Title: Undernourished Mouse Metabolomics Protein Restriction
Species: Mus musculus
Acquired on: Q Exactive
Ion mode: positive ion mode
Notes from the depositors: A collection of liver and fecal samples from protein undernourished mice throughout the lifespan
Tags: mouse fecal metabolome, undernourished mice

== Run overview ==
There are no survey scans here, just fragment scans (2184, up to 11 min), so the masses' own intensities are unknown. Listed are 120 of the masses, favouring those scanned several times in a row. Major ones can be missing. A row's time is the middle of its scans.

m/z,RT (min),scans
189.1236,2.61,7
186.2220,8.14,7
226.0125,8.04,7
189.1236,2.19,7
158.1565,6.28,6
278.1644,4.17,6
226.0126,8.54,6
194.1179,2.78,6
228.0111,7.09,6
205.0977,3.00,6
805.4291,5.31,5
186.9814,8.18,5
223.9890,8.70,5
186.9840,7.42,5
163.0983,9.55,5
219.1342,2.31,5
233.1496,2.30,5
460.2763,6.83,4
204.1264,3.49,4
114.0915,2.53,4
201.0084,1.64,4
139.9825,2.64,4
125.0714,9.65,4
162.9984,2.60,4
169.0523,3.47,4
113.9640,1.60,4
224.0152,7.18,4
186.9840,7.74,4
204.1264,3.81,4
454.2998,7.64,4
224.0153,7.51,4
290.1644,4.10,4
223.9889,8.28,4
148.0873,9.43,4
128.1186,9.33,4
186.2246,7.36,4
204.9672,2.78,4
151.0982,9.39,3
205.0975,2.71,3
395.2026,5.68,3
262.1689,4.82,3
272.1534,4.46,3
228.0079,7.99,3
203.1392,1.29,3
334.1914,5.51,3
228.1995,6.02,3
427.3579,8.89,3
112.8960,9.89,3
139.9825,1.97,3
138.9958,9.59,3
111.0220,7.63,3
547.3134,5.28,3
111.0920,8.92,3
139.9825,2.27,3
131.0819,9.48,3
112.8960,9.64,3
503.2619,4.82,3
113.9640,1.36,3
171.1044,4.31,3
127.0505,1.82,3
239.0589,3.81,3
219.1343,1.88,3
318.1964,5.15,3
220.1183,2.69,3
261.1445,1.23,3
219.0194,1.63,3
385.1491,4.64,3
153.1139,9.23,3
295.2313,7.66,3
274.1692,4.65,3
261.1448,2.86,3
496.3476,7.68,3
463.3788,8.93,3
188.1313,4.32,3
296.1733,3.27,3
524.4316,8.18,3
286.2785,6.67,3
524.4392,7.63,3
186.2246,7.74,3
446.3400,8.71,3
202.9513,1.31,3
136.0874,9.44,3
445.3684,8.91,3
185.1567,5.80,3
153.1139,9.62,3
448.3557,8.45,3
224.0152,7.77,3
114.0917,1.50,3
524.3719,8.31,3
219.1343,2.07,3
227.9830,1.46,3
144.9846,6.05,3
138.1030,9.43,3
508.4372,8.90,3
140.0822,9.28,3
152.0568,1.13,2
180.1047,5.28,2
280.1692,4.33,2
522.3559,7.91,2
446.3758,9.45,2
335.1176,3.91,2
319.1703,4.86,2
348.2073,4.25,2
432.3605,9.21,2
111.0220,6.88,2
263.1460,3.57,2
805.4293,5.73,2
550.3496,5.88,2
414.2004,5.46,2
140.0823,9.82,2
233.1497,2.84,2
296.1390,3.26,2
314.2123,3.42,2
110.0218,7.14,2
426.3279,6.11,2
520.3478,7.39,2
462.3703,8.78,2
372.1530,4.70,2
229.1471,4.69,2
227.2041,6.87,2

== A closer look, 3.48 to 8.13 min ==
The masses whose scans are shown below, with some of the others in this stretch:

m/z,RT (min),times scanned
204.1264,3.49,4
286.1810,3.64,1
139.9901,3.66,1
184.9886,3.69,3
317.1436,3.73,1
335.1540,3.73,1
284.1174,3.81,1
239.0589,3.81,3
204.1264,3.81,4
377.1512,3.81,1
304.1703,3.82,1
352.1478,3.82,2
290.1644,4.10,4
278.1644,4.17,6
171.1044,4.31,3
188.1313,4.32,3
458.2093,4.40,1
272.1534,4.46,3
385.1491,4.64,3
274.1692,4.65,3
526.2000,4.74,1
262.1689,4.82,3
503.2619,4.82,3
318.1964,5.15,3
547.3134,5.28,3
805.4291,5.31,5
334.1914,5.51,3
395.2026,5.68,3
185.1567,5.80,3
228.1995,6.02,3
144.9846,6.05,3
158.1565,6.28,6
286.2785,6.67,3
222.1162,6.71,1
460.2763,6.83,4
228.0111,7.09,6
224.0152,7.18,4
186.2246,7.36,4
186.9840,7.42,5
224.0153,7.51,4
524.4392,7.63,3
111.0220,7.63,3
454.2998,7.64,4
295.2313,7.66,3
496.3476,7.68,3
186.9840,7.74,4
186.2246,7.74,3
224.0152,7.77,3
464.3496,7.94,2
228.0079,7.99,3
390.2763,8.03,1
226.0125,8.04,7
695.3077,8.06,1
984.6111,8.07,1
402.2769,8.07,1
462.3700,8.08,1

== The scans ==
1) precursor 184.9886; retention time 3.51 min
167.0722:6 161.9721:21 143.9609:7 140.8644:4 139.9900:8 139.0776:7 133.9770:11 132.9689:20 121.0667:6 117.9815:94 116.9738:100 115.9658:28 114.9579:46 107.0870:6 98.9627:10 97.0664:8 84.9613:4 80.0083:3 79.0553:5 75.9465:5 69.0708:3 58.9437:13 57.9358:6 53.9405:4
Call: Reads as inorganic or metal-containing ion.

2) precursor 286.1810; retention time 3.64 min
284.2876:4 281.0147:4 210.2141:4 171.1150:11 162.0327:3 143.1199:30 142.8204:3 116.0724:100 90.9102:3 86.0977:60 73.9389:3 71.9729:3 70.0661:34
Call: Tentative composition C18H24NO2+. The call may need more than this one scan. Some main peaks are unassigned, so the spectrum may be mixed.

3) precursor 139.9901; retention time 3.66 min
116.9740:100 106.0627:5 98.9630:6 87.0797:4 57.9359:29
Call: Reads as inorganic or metal-containing ion.

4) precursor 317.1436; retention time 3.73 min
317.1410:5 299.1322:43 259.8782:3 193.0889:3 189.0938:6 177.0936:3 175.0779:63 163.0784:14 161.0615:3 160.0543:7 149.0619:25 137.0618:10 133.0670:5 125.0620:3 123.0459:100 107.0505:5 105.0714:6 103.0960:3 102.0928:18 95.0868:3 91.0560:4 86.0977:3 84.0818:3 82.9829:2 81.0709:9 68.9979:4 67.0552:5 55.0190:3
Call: Tentative formulas, best first: C16H21N4OS+ 0.26. Mass differences fit H2O to 299.1322. Low-mass fragments fit 81.0709 C6H9+.

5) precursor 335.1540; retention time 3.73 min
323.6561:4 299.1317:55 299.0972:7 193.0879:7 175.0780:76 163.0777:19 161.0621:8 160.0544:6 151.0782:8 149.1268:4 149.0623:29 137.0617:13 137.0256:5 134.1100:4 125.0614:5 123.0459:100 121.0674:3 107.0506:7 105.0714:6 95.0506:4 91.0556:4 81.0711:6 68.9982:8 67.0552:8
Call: Tentative composition C16H23N4O2S+. The call may need more than this one scan.
Annotated peaks: 67.0552: C5H7+ | 151.0782: C6H15O2S+ | 160.0544: C5H10N3OS+ | 175.0780: C8H15O2S+ | 299.1317: C16H19N4S+

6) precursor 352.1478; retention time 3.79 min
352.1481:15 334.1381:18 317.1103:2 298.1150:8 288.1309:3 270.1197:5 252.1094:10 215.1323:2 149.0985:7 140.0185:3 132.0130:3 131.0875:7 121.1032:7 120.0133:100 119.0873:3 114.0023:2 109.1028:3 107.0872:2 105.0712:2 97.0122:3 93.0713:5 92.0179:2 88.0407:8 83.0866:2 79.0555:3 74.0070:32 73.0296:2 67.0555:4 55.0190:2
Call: Tentative composition C17H20F2N3O3+. This scan alone may not settle the call.
Annotated peaks: 93.0713: C4H10FO+ | 121.1032: C6H14FO+ | 131.0875: C7H12FO+ | 298.1150: C17H14F2N3+ | 334.1381: C17H18F2N3O2+ | 352.1481: C17H20F2N3O3+ (precursor)

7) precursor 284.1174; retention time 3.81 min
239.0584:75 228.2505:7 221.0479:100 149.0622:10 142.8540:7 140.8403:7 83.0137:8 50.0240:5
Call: Mass differences fit C2H7N to 239.0584. Low-mass fragments fit 83.0137 C4H3O2+.

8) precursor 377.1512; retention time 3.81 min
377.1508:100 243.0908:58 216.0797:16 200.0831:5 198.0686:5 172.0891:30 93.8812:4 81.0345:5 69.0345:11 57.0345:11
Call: Low-mass fragments fit 69.0345 C4H5O+, 57.0345 C3H5O+.

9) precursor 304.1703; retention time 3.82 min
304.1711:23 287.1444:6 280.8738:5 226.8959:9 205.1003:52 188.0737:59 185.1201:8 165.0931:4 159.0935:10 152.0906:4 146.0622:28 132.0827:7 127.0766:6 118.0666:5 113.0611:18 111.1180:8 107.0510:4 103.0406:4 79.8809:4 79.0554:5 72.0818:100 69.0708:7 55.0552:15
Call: Low-mass fragments fit 69.0708 C5H9+, 55.0552 C4H7+.

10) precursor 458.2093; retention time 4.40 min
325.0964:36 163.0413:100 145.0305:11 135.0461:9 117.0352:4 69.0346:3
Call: Tentative formulas, best first: C24H29FN3O5+ 0.16.

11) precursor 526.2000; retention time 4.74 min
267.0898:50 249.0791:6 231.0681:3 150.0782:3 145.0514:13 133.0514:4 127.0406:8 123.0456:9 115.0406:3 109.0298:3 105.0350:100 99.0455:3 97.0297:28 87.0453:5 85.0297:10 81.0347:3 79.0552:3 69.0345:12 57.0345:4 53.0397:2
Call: Tentative composition C30H33KNO5+. Another ion of the same compound would help confirm this.

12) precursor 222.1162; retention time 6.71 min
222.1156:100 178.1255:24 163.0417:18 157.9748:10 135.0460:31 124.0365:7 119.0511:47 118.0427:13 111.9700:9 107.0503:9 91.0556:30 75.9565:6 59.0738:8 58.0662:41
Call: Mass differences fit CO2 to 178.1255, C3H9N to 163.0417.

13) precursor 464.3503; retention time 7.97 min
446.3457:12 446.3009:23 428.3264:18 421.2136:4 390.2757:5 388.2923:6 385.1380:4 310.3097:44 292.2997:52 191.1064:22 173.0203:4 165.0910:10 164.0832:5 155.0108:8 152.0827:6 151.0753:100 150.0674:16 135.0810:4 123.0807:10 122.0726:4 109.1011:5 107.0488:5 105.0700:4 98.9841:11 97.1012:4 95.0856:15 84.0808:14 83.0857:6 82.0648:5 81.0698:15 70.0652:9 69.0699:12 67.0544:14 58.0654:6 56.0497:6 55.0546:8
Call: The ion is C24H51NO5P+. Another ion of the same compound would help confirm this.
Annotated peaks: 55.0546: C4H7+ | 56.0497: C3H6N+ | 58.0654: C3H8N+ | 67.0544: C5H7+ | 69.0699: C5H9+ | 70.0652: C4H8N+ | 81.0698: C6H9+ | 82.0648: C5H8N+ | 83.0857: C6H11+ | 84.0808: C5H10N+ | 95.0856: C7H11+ | 98.9841: H4O4P+ | 107.0488: C7H7O+ | 109.1011: C8H13+ | 123.0807: C8H11O+ | 135.0810: C9H11O+ | 151.0753: C9H11O2+ | 155.0108: C3H8O5P+ | 165.0910: C10H13O2+ | 191.1064: C12H15O2+ | 292.2997: C20H38N+ | 310.3097: C20H40NO+ | 390.2757: C20H41NO4P+

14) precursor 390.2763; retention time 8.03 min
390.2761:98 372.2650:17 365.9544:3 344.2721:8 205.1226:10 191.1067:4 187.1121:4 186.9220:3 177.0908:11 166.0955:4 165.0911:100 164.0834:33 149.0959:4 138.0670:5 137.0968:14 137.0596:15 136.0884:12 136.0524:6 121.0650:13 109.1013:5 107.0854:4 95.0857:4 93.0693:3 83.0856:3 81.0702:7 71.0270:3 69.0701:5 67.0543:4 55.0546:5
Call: Tentative formulas, best first: C22H36N3O3+ 0.77; C21H41ClNO3+ 0.19. Top candidate: [M+H]+ of C22H35N3O3. If C22H36N3O3+: fragment formulas: 372.2650 C22H34N3O2+, 205.1226 C13H17O2+, 177.0908 C11H13O2+, 165.0911 C10H13O2+, 138.0670 C6H8N3O+, 137.0968 C9H13O+, 137.0596 C8H9O2+, 121.0650 C8H9O+, 109.1013 C8H13+, 107.0854 C8H11+, 95.0857 C7H11+, 81.0702 C6H9+, 69.0701 C5H9+, 67.0543 C5H7+, 55.0546 C4H7+. Mass differences fit H2O to 372.2650.

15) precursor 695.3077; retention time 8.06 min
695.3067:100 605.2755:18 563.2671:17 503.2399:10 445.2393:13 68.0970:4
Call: C39H43N4O8+; most likely C39H42N4O8 as [M+H]+. No structure assigned. This scan alone may not settle the call.
Candidates for C39H42N4O8 [M+H]+, with the chance of each: C=Cc1c(C)c2cc3[nH]c(cc4nc(cc5nc(cc1[nH]2)C(C)=C5CCC(=O)OC1OC(CO)C(O)C1O)C(CCC(=O)O)=C4C)c(C)c3C=C 0.23 | C=Cc1c(C)c2cc3nc(cc4nc(cc5c(C=C)c(C)c(cc1[nH]2)n5C1OC(CO)C(O)C1O)C(C)=C4CCC(=O)O)C(CCC(=O)O)=C3C (in silico) 0.03 | none of these 0.74
Annotated peaks: 563.2671: C34H35N4O4+ | 605.2755: C36H37N4O5+ | 695.3067: C39H43N4O8+ (precursor)

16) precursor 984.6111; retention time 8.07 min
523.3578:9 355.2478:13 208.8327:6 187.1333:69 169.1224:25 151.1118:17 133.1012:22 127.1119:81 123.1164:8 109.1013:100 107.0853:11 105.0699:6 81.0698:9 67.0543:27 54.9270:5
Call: C48H90NO19+; most likely C48H86O19 as [M+NH4]+. No structure assigned. Likely class: Fatty Acyls.
Candidates for C48H86O19 [M+NH4]+, with the chance of each: Halymecin B, CCCCCC(O)CC(CC(=O)OC(CCCCC)CC(O)CC(=O)OC(CCCCC)CC(CC(=O)OC(CCCCC)CC(O)CC(=O)O)OC(C)=O)OC1OC(CO)C(O)C(O)C1O 0.17 | CCCCCC(CC(CC(=O)OC(CCCCC)CC(O)CC(=O)OC(CCCCC)CC(O)CC(=O)OC(CCCCC)CC(O)CC(=O)O)OC1OC(CO)C(O)C(O)C1O)OC(C)=O (in silico) 0.05 | none of these 0.78
Annotated peaks: 67.0543: C5H7+ | 81.0698: C6H9+ | 105.0699: C8H9+ | 107.0853: C8H11+ | 109.1013: C8H13+ | 123.1164: C9H15+ | 127.1119: C8H15O+ | 133.1012: C10H13+ | 151.1118: C10H15O+ | 169.1224: C10H17O2+ | 187.1333: C10H19O3+ | 355.2478: C20H35O5+

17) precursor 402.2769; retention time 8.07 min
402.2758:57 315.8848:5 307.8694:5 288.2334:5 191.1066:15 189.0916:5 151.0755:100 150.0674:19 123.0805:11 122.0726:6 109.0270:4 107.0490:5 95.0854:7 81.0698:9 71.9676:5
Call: Tentative formulas, best first: C21H41NO4P+ 0.37; C23H36N3O3+ 0.09. Low-mass fragments fit 95.0854 C7H11+, 81.0698 C6H9+.

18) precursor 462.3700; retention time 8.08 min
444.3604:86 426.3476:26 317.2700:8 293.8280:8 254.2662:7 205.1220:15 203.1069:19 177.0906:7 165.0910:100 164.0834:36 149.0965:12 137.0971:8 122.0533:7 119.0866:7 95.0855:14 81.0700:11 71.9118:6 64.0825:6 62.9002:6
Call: Tentative formulas, best first: C27H48N3O3+ 0.79; C25H53NO4P+ 0.19. Top candidate: [M+H]+ of C27H47N3O3. If C27H48N3O3+: assigned product ions: 444.3604 C27H46N3O2+, 426.3476 C27H44N3O+, 205.1220 C13H17O2+, 203.1069 C13H15O2+, 177.0906 C11H13O2+, 165.0910 C10H13O2+, 149.0965 C10H13O+, 137.0971 C9H13O+, 119.0866 C9H11+, 95.0855 C7H11+, 81.0700 C6H9+. Mass differences fit H2O to 444.3604, 2 H2O to 426.3476.

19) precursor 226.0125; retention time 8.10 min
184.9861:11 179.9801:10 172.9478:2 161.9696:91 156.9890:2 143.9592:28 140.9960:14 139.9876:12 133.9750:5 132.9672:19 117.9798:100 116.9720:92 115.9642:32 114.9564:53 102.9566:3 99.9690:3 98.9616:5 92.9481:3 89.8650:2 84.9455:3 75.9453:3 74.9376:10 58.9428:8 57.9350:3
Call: Reads as inorganic or metal-containing ion.

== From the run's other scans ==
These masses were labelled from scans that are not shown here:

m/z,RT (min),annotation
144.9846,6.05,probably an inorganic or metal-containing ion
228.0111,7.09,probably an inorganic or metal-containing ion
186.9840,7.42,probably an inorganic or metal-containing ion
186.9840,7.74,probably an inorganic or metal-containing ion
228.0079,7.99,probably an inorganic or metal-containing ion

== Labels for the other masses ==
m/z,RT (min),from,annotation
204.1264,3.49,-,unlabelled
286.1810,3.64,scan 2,tentatively C18H24NO2+ (the spectrum may be mixed)
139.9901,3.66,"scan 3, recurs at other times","probably an inorganic or metal-containing ion (perhaps background, or a peak's tail)"
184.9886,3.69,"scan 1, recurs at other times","probably an inorganic or metal-containing ion (perhaps background, or a peak's tail)"
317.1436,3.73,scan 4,unlabelled
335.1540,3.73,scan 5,tentatively C16H23N4O2S+
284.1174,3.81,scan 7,unlabelled
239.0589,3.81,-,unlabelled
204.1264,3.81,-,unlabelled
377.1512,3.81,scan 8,unlabelled
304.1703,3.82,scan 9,unlabelled
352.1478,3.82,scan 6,tentatively C17H20F2N3O3+
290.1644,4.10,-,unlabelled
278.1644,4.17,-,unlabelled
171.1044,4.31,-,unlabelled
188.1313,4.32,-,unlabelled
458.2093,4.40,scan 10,unlabelled
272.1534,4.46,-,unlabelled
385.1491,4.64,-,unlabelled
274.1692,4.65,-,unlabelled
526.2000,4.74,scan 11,tentatively C30H33KNO5+
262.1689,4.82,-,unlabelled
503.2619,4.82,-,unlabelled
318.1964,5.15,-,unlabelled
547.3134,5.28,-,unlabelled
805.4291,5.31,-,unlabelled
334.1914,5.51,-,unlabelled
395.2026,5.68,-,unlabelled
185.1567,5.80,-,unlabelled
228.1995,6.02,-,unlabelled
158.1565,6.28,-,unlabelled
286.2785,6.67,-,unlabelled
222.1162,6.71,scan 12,unlabelled
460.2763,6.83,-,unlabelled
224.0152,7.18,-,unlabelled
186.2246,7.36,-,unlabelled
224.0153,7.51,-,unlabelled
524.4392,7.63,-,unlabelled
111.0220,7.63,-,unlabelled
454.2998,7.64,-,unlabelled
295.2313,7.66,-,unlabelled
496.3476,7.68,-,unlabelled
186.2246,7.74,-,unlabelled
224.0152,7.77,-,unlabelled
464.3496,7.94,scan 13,probably C24H51NO5P+
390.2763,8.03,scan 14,unlabelled
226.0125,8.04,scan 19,probably an inorganic or metal-containing ion
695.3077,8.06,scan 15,probably C39H42N4O8 [M+H]+
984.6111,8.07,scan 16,probably C48H86O19 [M+NH4]+
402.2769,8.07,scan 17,unlabelled
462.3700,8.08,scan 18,unlabelled